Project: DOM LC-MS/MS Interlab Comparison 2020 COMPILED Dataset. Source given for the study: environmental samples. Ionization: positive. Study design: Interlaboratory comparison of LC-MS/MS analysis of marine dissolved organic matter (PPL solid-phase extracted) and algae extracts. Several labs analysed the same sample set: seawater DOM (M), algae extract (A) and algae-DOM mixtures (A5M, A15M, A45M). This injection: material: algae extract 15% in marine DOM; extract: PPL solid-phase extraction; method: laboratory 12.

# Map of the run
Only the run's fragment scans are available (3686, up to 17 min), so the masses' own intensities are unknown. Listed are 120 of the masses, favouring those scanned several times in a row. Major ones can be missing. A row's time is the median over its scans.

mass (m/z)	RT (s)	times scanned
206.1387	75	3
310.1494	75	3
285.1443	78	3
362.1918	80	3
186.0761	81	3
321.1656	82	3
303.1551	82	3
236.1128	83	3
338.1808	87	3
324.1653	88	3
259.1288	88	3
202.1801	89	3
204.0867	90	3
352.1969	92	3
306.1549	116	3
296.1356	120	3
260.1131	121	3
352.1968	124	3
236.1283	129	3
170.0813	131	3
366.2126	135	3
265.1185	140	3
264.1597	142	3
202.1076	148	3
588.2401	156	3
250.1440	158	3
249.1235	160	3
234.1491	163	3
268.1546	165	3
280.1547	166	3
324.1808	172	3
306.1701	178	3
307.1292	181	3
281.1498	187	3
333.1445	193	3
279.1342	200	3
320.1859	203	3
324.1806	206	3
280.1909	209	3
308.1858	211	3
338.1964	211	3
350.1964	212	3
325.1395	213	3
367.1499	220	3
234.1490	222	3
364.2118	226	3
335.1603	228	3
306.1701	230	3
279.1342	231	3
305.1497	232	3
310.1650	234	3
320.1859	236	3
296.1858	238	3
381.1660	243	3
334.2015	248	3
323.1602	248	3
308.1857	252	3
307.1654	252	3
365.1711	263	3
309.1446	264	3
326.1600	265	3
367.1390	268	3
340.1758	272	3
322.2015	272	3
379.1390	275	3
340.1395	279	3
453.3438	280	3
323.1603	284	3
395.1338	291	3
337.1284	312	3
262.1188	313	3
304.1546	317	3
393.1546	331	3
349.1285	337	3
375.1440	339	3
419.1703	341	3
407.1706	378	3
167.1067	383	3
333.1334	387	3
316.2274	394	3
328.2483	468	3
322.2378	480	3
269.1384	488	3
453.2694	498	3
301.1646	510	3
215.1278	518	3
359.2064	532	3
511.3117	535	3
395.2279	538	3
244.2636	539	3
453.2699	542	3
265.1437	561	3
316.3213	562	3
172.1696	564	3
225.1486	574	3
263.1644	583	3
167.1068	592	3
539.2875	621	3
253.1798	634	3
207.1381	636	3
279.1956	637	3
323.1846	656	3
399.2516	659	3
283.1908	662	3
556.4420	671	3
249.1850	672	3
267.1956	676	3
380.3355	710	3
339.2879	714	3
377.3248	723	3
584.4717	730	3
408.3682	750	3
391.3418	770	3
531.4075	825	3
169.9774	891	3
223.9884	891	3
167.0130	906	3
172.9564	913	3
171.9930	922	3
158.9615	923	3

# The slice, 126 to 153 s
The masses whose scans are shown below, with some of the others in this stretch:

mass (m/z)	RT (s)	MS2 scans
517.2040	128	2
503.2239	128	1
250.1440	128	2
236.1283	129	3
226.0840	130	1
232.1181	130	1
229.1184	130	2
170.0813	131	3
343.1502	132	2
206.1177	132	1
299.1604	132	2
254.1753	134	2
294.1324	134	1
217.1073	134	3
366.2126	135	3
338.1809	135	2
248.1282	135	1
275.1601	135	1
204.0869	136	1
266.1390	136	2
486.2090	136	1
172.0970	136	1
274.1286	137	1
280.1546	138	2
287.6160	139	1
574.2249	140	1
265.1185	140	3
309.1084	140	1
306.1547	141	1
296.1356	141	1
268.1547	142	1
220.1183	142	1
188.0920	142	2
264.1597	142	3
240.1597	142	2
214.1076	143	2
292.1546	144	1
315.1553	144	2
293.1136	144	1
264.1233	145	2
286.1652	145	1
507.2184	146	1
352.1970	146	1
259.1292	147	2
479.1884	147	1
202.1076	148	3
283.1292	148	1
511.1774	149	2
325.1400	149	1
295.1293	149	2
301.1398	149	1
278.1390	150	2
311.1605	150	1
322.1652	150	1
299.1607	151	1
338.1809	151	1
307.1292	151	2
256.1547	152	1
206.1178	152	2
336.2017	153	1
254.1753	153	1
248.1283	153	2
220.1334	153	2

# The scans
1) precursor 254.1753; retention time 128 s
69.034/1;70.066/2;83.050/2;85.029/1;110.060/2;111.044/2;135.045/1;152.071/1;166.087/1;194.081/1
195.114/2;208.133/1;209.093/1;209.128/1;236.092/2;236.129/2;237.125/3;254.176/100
Best ion formula, uncertain: C14H24NO3+. Estimated probability 0.54.
Peaks: 254.176 C14H24NO3+ (precursor) | 208.133 C12H18NO2+ (C2H6O lost) | 166.087 C9H12NO2+ (C5H12O lost) | 152.071 C8H10NO2+ | 135.045 C8H7O2+ | 111.044 C6H7O2+ | 110.060 C6H8NO+ | 85.029 C4H5O2+ | 83.050 C5H7O+ | 70.066 C4H8N+ | 69.034 C4H5O+

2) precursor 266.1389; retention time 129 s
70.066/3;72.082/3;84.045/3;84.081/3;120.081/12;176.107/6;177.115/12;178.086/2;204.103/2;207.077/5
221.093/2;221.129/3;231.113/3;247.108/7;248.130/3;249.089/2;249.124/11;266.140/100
Best ion formula, uncertain: C14H20NO4+. Estimated probability 0.87.
Peaks: 266.140 C14H20NO4+ (precursor) | 248.130 C14H18NO3+ (H2O lost) | 204.103 C12H14NO2+ (C2H6O2 lost) | 178.086 C10H12NO2+ (C4H8O2 lost) | 176.107 C11H14NO+ (C3H6O3 lost) | 120.081 C8H10N+ | 84.081 C5H10N+ | 84.045 C4H6NO+ | 72.082 C4H10N+ | 70.066 C4H8N+

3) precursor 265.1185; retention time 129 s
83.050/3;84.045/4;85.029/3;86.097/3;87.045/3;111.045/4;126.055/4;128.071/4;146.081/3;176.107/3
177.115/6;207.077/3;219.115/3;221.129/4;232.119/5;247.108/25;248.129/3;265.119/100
Likely formula C13H16N2O4 ([M+H]+, ion C13H17N2O4+). Estimated probability 0.71.
Peaks: 265.119 C13H17N2O4+ (precursor) | 247.108 C13H15N2O3+ (H2O lost) | 221.129 C12H17N2O2+ (CO2 lost) | 219.115 C12H15N2O2+ (CH2O2 lost) | 207.077 C10H11N2O3+ (C3H6O lost) | 177.115 C11H15NO+• | 176.107 C11H14NO+ (C2H3NO3 lost) | 146.081 C6H12NO3+ | 128.071 C6H10NO2+ | 126.055 C6H8NO2+ | 111.045 C6H7O2+ | 87.045 C4H7O2+ | 86.097 C5H12N+ | 85.029 C4H5O2+ | 84.045 C4H6NO+ | 83.050 C5H7O+

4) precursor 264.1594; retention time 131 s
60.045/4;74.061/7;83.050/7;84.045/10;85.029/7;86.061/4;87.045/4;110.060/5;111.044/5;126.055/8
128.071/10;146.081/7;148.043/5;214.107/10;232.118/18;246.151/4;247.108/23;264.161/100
Composition C15H22NO3+; not identified further. Estimated probability 0.98.
Peaks: 264.161 C15H22NO3+ (precursor) | 246.151 C15H20NO2+ (H2O lost) | 146.081 C6H12NO3+ | 128.071 C6H10NO2+ | 126.055 C6H8NO2+ | 111.044 C6H7O2+ | 110.060 C6H8NO+ | 87.045 C4H7O2+ | 86.061 C4H8NO+ | 85.029 C4H5O2+ | 84.045 C4H6NO+ | 83.050 C5H7O+ | 74.061 C3H8NO+ | 60.045 C2H6NO+

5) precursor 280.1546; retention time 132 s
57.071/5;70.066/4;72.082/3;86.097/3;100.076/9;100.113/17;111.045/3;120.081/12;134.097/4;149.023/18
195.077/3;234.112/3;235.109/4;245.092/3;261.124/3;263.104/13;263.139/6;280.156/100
Best ion formula, uncertain: C15H22NO4+. Estimated probability 0.84.
Peaks: 280.156 C15H22NO4+ (precursor) | 234.112 C13H16NO3+ (C2H6O lost) | 149.023 C8H5O3+ | 134.097 C9H12N+ | 120.081 C8H10N+ | 111.045 C6H7O2+ | 100.113 C6H14N+ | 100.076 C5H10NO+ | 86.097 C5H12N+ | 72.082 C4H10N+ | 70.066 C4H8N+ | 57.071 C4H9+

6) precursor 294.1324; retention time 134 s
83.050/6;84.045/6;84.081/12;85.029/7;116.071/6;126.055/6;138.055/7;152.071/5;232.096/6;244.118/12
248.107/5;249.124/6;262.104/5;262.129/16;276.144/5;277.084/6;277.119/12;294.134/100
Low-mass fragments fit 152.071 C8H10NO2+, 138.055 C7H8NO2+, 126.055 C6H8NO2+, 116.071 C5H10NO2+, 85.029 C4H5O2+, 84.081 C5H10N+, 84.045 C4H6NO+, 83.050 C5H7O+.

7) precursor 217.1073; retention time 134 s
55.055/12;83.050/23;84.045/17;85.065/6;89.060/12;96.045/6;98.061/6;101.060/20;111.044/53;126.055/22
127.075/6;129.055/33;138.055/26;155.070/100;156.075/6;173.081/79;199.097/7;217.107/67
[M+H]+ of C10H16O5; a weak lead is Lactone G (AA-DEG), O=C1CCCCC(=O)OCCOCCO1 or something close to it. Estimated probability 0.60.
Peaks: 217.107 C10H17O5+ (precursor) | 199.097 C10H15O4+ (H2O lost) | 173.081 C8H13O4+ (C2H4O lost) | 155.070 C8H11O3+ (C2H6O2 lost) | 129.055 C6H9O3+ (C4H8O2 lost) | 127.075 C7H11O2+ (C3H6O3 lost) | 111.044 C6H7O2+ | 101.060 C5H9O2+ | 89.060 C4H9O2+ | 85.065 C5H9O+ | 83.050 C5H7O+ | 55.055 C4H7+
Structure candidates for C10H16O5 [M+H]+, most likely first: Lactone G (AA-DEG), O=C1CCCCC(=O)OCCOCCO1 40% | other 60%

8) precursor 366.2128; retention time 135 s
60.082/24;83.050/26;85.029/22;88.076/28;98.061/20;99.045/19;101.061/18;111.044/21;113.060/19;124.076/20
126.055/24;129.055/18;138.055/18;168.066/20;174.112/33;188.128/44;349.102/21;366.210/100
Low-mass fragments fit 129.055 C6H9O3+, 126.055 C6H8NO2+, 124.076 C7H10NO+, 113.060 C6H9O2+, 101.061 C5H9O2+, 99.045 C5H7O2+, 98.061 C5H8NO+, 88.076 C4H10NO+, 85.029 C4H5O2+, 83.050 C5H7O+, 60.082 C3H10N+.

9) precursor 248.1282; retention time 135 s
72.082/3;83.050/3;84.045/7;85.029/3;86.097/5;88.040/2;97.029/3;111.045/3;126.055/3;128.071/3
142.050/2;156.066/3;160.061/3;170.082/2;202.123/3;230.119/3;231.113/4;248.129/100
Likely formula C14H17NO3 ([M+H]+, ion C14H18NO3+). Estimated probability 0.85.
Peaks: 248.129 C14H18NO3+ (precursor) | 202.123 C13H16NO+ (CH2O2 lost) | 170.082 C8H12NO3+ (C6H6 lost) | 156.066 C7H10NO3+ (C7H8 lost) | 142.050 C6H8NO3+ | 128.071 C6H10NO2+ | 126.055 C6H8NO2+ | 111.045 C6H7O2+ | 97.029 C5H5O2+ | 88.040 C3H6NO2+ | 86.097 C5H12N+ | 85.029 C4H5O2+ | 84.045 C4H6NO+ | 83.050 C5H7O+ | 72.082 C4H10N+

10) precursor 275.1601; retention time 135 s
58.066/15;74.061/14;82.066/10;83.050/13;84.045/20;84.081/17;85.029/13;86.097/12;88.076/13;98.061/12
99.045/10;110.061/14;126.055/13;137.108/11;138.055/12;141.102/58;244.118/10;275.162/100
Composition C12H23N2O5+; not identified further. Estimated probability 0.95.
Peaks: 275.162 C12H23N2O5+ (precursor) | 244.118 C11H18NO5+ (CH5N lost) | 141.102 C7H13N2O+ | 138.055 C7H8NO2+ | 137.108 C8H13N2+ | 126.055 C6H8NO2+ | 110.061 C6H8NO+ | 99.045 C5H7O2+ | 98.061 C5H8NO+ | 88.076 C4H10NO+ | 86.097 C5H12N+ | 85.029 C4H5O2+ | 84.081 C5H10N+ | 84.045 C4H6NO+ | 83.050 C5H7O+ | 82.066 C5H8N+ | 74.061 C3H8NO+ | 58.066 C3H8N+

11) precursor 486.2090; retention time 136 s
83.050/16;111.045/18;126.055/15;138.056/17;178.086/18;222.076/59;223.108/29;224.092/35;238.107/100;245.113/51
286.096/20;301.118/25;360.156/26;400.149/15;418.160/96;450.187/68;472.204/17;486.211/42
Low-mass fragments fit 138.056 C7H8NO2+, 126.055 C6H8NO2+, 111.045 C6H7O2+, 83.050 C5H7O+.

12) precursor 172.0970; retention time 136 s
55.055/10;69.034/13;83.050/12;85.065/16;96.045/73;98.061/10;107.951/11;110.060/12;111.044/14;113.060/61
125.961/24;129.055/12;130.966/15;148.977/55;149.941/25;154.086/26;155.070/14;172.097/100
Composition C8H14NO3+; not identified further. Estimated probability 0.99.
Peaks: 172.097 C8H14NO3+ (precursor) | 155.070 C8H11O3+ (NH3 lost) | 154.086 C8H12NO2+ (H2O lost) | 129.055 C6H9O3+ (C2H5N lost) | 113.060 C6H9O2+ (C2H5NO lost) | 111.044 C6H7O2+ (C2H7NO lost) | 110.060 C6H8NO+ (C2H6O2 lost) | 98.061 C5H8NO+ (C3H6O2 lost) | 96.045 C5H6NO+ (C3H8O2 lost) | 85.065 C5H9O+ (C3H5NO2 lost) | 83.050 C5H7O+ (C3H7NO2 lost) | 69.034 C4H5O+ | 55.055 C4H7+

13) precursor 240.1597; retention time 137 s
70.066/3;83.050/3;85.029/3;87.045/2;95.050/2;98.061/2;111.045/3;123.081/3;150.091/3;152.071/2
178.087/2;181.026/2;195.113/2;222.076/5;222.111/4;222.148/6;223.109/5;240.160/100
Best ion formula, uncertain: C13H22NO3+. Estimated probability 0.79.
Peaks: 240.160 C13H22NO3+ (precursor) | 178.087 C10H12NO2+ | 152.071 C8H10NO2+ (C5H12O lost) | 150.091 C9H12NO+ (C4H10O2 lost) | 111.045 C6H7O2+ | 98.061 C5H8NO+ | 95.050 C6H7O+ | 87.045 C4H7O2+ | 85.029 C4H5O2+ | 83.050 C5H7O+ | 70.066 C4H8N+

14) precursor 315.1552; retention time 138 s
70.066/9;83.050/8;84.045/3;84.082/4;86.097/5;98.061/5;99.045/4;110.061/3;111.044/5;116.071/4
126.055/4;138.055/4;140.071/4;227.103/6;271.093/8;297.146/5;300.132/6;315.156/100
Composition C14H23N2O6+; not identified further. Estimated probability 0.99.
Peaks: 315.156 C14H23N2O6+ (precursor) | 300.132 C13H20N2O6+• | 297.146 C14H21N2O5+ (H2O lost) | 271.093 C11H15N2O6+ (C3H8 lost) | 227.103 C10H15N2O4+ (C4H8O2 lost) | 140.071 C7H10NO2+ | 138.055 C7H8NO2+ | 126.055 C6H8NO2+ | 116.071 C5H10NO2+ | 111.044 C6H7O2+ | 110.061 C6H8NO+ | 99.045 C5H7O2+ | 98.061 C5H8NO+ | 86.097 C5H12N+ | 84.082 C5H10N+ | 84.045 C4H6NO+ | 83.050 C5H7O+ | 70.066 C4H8N+

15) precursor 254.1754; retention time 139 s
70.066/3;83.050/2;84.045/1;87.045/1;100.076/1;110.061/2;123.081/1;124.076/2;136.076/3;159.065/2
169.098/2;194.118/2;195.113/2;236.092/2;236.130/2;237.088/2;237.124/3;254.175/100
Best ion formula, uncertain: C14H24NO3+. Estimated probability 0.82.
Peaks: 254.175 C14H24NO3+ (precursor) | 194.118 C11H16NO2+ (C3H8O lost) | 136.076 C8H10NO+ | 124.076 C7H10NO+ | 110.061 C6H8NO+ | 100.076 C5H10NO+ | 87.045 C4H7O2+ | 84.045 C4H6NO+ | 83.050 C5H7O+ | 70.066 C4H8N+

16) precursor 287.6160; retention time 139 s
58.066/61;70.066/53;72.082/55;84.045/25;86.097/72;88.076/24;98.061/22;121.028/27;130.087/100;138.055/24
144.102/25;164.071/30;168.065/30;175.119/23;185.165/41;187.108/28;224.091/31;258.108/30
Low-mass fragments fit 86.097 C5H12N+, 84.045 C4H6NO+, 72.082 C4H10N+.

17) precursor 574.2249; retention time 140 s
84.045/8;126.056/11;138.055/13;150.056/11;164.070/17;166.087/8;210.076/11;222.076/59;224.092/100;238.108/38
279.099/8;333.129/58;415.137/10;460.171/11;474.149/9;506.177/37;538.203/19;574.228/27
Low-mass fragments fit 166.087 C9H12NO2+, 138.055 C7H8NO2+, 126.056 C6H8NO2+.

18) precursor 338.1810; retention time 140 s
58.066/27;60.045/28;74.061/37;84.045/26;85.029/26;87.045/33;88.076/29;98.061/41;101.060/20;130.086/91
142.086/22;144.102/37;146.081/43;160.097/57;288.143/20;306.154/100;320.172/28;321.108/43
Likely formula C14H27NO8 ([M+H]+, ion C14H28NO8+). Estimated probability 0.91. Class: Organooxygen compounds.
Peaks: 320.172 C14H26NO7+ (H2O lost) | 160.097 C7H14NO3+ | 146.081 C6H12NO3+ | 144.102 C7H14NO2+ | 142.086 C7H12NO2+ | 130.086 C6H12NO2+ | 101.060 C5H9O2+ | 98.061 C5H8NO+ | 88.076 C4H10NO+ | 87.045 C4H7O2+ | 85.029 C4H5O2+ | 84.045 C4H6NO+ | 74.061 C3H8NO+ | 60.045 C2H6NO+ | 58.066 C3H8N+

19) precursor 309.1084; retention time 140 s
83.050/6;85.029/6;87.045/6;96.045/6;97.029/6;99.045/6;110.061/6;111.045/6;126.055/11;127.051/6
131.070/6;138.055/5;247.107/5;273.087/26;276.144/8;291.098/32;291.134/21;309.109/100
Composition C14H17N2O6+; not identified further. Estimated probability 0.94.
Peaks: 309.109 C14H17N2O6+ (precursor) | 291.098 C14H15N2O5+ (H2O lost) | 273.087 C14H13N2O4+ (2 H2O lost) | 138.055 C7H8NO2+ | 131.070 C6H11O3+ | 127.051 C5H7N2O2+ | 126.055 C6H8NO2+ | 111.045 C6H7O2+ | 110.061 C6H8NO+ | 99.045 C5H7O2+ | 97.029 C5H5O2+ | 96.045 C5H6NO+ | 87.045 C4H7O2+ | 85.029 C4H5O2+ | 83.050 C5H7O+

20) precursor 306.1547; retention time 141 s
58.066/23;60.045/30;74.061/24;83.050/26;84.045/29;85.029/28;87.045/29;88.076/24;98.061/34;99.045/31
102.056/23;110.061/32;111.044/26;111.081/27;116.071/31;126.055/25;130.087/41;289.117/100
Composition C13H24NO7+; not identified further. Estimated probability 0.98.
Peaks: 130.087 C6H12NO2+ | 126.055 C6H8NO2+ | 116.071 C5H10NO2+ | 111.081 C7H11O+ | 111.044 C6H7O2+ | 110.061 C6H8NO+ | 102.056 C4H8NO2+ | 99.045 C5H7O2+ | 98.061 C5H8NO+ | 88.076 C4H10NO+ | 87.045 C4H7O2+ | 85.029 C4H5O2+ | 84.045 C4H6NO+ | 83.050 C5H7O+ | 74.061 C3H8NO+ | 60.045 C2H6NO+ | 58.066 C3H8N+

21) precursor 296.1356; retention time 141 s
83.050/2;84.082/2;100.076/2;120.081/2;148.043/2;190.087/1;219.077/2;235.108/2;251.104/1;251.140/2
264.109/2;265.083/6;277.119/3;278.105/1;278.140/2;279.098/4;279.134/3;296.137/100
Losses from the precursor: CH4O to 264.109. Low-mass fragments fit 120.081 C8H10N+, 100.076 C5H10NO+, 84.082 C5H10N+, 83.050 C5H7O+.

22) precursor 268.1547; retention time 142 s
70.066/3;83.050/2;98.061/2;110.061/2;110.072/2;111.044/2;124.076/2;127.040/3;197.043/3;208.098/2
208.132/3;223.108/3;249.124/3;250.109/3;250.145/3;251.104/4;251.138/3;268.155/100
Best ion formula, uncertain: C14H22NO4+. Estimated probability 0.64.
Peaks: 268.155 C14H22NO4+ (precursor) | 250.145 C14H20NO3+ (H2O lost) | 208.098 C11H14NO3+ (C3H8O lost) | 127.040 C6H7O3+ | 124.076 C7H10NO+ | 111.044 C6H7O2+ | 110.061 C6H8NO+ | 98.061 C5H8NO+ | 83.050 C5H7O+ | 70.066 C4H8N+

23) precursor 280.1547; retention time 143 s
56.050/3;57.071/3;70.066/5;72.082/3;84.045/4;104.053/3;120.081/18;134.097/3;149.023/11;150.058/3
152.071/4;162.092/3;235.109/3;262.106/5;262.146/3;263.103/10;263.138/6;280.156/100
Best ion formula, uncertain: C15H22NO4+. Estimated probability 0.86.
Peaks: 280.156 C15H22NO4+ (precursor) | 162.092 C10H12NO+ | 152.071 C8H10NO2+ | 149.023 C8H5O3+ | 134.097 C9H12N+ | 120.081 C8H10N+ | 84.045 C4H6NO+ | 72.082 C4H10N+ | 70.066 C4H8N+ | 57.071 C4H9+ | 56.050 C3H6N+

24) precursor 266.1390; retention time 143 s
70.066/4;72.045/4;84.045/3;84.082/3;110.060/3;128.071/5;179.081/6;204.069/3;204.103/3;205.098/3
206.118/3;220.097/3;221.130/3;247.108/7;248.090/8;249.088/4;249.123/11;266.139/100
Composition C14H20NO4+; not identified further. A better scan would help confirm this. Estimated probability 0.98.
Peaks: 266.139 C14H20NO4+ (precursor) | 220.097 C12H14NO3+ (C2H6O lost) | 206.118 C12H16NO2+ (C2H4O2 lost) | 204.103 C12H14NO2+ (C2H6O2 lost) | 128.071 C6H10NO2+ | 110.060 C6H8NO+ | 84.082 C5H10N+ | 84.045 C4H6NO+ | 72.045 C3H6NO+ | 70.066 C4H8N+

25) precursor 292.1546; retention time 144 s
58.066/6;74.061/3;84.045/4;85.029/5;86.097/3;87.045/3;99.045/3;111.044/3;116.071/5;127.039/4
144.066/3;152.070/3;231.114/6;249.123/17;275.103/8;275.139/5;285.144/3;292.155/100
Likely formula C16H21NO4 ([M+H]+, ion C16H22NO4+). A better scan would help confirm this. Estimated probability 0.74.
Peaks: 292.155 C16H22NO4+ (precursor) | 152.070 C8H10NO2+ | 144.066 C6H10NO3+ | 127.039 C6H7O3+ | 116.071 C5H10NO2+ | 111.044 C6H7O2+ | 99.045 C5H7O2+ | 87.045 C4H7O2+ | 86.097 C5H12N+ | 85.029 C4H5O2+ | 84.045 C4H6NO+ | 74.061 C3H8NO+ | 58.066 C3H8N+

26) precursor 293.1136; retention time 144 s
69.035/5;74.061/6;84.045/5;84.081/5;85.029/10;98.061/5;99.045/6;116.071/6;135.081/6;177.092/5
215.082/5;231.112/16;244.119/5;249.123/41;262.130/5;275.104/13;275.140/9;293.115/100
Composition C14H17N2O5+; not identified further. Estimated probability 0.99.
Peaks: 293.115 C14H17N2O5+ (precursor) | 275.104 C14H15N2O4+ (H2O lost) | 249.123 C13H17N2O3+ (CO2 lost) | 215.082 C12H11N2O2+ (C2H6O3 lost) | 177.092 C11H13O2+ | 135.081 C9H11O+ | 116.071 C5H10NO2+ | 99.045 C5H7O2+ | 98.061 C5H8NO+ | 85.029 C4H5O2+ | 84.081 C5H10N+ | 84.045 C4H6NO+ | 74.061 C3H8NO+ | 69.035 C4H5O+

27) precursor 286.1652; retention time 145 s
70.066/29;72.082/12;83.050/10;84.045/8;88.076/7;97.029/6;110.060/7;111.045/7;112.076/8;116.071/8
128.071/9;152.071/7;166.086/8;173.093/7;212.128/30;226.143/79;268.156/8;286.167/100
Composition C14H24NO5+; not identified further. Estimated probability 0.99.
Peaks: 286.167 C14H24NO5+ (precursor) | 268.156 C14H22NO4+ (H2O lost) | 212.128 C11H18NO3+ (C3H6O2 lost) | 166.086 C9H12NO2+ | 152.071 C8H10NO2+ | 128.071 C6H10NO2+ | 116.071 C5H10NO2+ | 112.076 C6H10NO+ | 111.045 C6H7O2+ | 110.060 C6H8NO+ | 97.029 C5H5O2+ | 88.076 C4H10NO+ | 84.045 C4H6NO+ | 83.050 C5H7O+ | 72.082 C4H10N+ | 70.066 C4H8N+

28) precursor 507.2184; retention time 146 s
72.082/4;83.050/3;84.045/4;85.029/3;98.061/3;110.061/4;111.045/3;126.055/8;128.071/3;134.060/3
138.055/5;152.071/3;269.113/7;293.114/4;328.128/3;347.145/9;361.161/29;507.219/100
Best ion formula, uncertain: C21H35N2O12+. Estimated probability 0.88.
Peaks: 507.219 C21H35N2O12+ (precursor) | 361.161 C15H25N2O8+ | 347.145 C14H23N2O8+ | 269.113 C12H17N2O5+ | 152.071 C8H10NO2+ | 138.055 C7H8NO2+ | 134.060 C8H8NO+ | 128.071 C6H10NO2+ | 126.055 C6H8NO2+ | 111.045 C6H7O2+ | 110.061 C6H8NO+ | 98.061 C5H8NO+ | 85.029 C4H5O2+ | 84.045 C4H6NO+ | 83.050 C5H7O+ | 72.082 C4H10N+

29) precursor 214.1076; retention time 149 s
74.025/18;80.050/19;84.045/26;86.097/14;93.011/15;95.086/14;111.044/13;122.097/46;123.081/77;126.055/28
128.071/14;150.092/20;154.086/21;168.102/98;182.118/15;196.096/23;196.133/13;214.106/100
[M+H]+ of C10H15NO4. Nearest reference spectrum kainic acid, C1(C(=C)C)CNC(C(=O)O)C1CC(=O)O; the fit is partial, so an isomer is as likely.
Peaks: 214.106 C10H16NO4+ (precursor) | 168.102 C9H14NO2+ (CH2O2 lost) | 154.086 C8H12NO2+ (C2H4O2 lost) | 150.092 C9H12NO+ (CH2O2 + H2O lost) | 128.071 C6H10NO2+ (C4H6O2 lost) | 126.055 C6H8NO2+ (C4H8O2 lost) | 122.097 C8H12N+ (C2H4O4 lost) | 111.044 C6H7O2+ | 95.086 C7H11+ | 86.097 C5H12N+ | 84.045 C4H6NO+ | 80.050 C5H6N+

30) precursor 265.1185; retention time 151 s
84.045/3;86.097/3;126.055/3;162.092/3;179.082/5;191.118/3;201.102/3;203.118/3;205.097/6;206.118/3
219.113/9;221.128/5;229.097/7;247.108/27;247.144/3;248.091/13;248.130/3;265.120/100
Composition C13H17N2O4+; not identified further. Estimated probability 0.99.
Peaks: 265.120 C13H17N2O4+ (precursor) | 247.108 C13H15N2O3+ (H2O lost) | 229.097 C13H13N2O2+ (2 H2O lost) | 219.113 C12H15N2O2+ (CH2O2 lost) | 206.118 C12H16NO2+ (CHNO2 lost) | 205.097 C11H13N2O2+ (C2H4O2 lost) | 203.118 C12H15N2O+ (CH2O3 lost) | 201.102 C12H13N2O+ (CH2O2 + H2O lost) | 191.118 C11H15N2O+ (C2H2O3 lost) | 179.082 C9H11N2O2+ (C4H6O2 lost) | 162.092 C10H12NO+ | 126.055 C6H8NO2+ | 86.097 C5H12N+ | 84.045 C4H6NO+

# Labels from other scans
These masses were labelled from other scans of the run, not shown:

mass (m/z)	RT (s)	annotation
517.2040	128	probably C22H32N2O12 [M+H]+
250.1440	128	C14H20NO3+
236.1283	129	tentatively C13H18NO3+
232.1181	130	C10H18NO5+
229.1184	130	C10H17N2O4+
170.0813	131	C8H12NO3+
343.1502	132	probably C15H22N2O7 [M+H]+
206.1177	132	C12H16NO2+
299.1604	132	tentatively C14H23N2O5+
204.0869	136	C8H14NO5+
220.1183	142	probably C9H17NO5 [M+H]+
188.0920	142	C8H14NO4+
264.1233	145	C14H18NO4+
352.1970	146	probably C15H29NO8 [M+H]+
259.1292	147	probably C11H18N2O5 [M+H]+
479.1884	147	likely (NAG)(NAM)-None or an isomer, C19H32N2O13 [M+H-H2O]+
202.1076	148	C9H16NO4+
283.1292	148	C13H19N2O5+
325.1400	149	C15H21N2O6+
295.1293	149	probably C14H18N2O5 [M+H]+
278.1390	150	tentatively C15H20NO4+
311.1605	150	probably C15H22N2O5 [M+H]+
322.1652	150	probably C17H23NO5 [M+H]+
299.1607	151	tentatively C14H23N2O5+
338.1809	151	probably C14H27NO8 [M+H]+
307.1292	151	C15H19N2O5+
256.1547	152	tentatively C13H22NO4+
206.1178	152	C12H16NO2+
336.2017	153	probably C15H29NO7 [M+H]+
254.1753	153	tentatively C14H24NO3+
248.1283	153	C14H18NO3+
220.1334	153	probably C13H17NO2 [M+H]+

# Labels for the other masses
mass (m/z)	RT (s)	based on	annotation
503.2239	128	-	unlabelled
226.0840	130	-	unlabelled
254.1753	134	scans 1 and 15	tentatively C14H24NO3+
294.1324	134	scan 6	unlabelled
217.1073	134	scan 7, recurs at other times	tentatively Lactone G (AA-DEG) or an isomer, C10H16O5 [M+H]+, usually a lab contaminant (perhaps background, or a peak's tail)
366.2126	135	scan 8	unlabelled
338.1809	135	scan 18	probably C14H27NO8 [M+H]+
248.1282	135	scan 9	probably C14H17NO3 [M+H]+
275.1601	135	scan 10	C12H23N2O5+
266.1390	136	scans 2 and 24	tentatively C14H20NO4+
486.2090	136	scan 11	unlabelled
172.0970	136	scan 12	C8H14NO3+
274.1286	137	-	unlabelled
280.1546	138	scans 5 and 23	tentatively C15H22NO4+
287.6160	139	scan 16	unlabelled
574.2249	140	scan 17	unlabelled
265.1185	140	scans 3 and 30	probably C13H16N2O4 [M+H]+
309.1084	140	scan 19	C14H17N2O6+
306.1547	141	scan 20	C13H24NO7+
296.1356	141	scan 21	unlabelled
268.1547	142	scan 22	tentatively C14H22NO4+
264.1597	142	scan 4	C15H22NO3+
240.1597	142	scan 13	tentatively C13H22NO3+
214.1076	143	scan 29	tentatively kainic acid or an isomer, C10H15NO4 [M+H]+
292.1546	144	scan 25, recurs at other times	probably C16H21NO4 [M+H]+ (perhaps background, or a peak's tail)
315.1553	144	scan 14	C14H23N2O6+
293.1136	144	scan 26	C14H17N2O5+
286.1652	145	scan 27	C14H24NO5+
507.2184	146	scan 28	tentatively C21H35N2O12+
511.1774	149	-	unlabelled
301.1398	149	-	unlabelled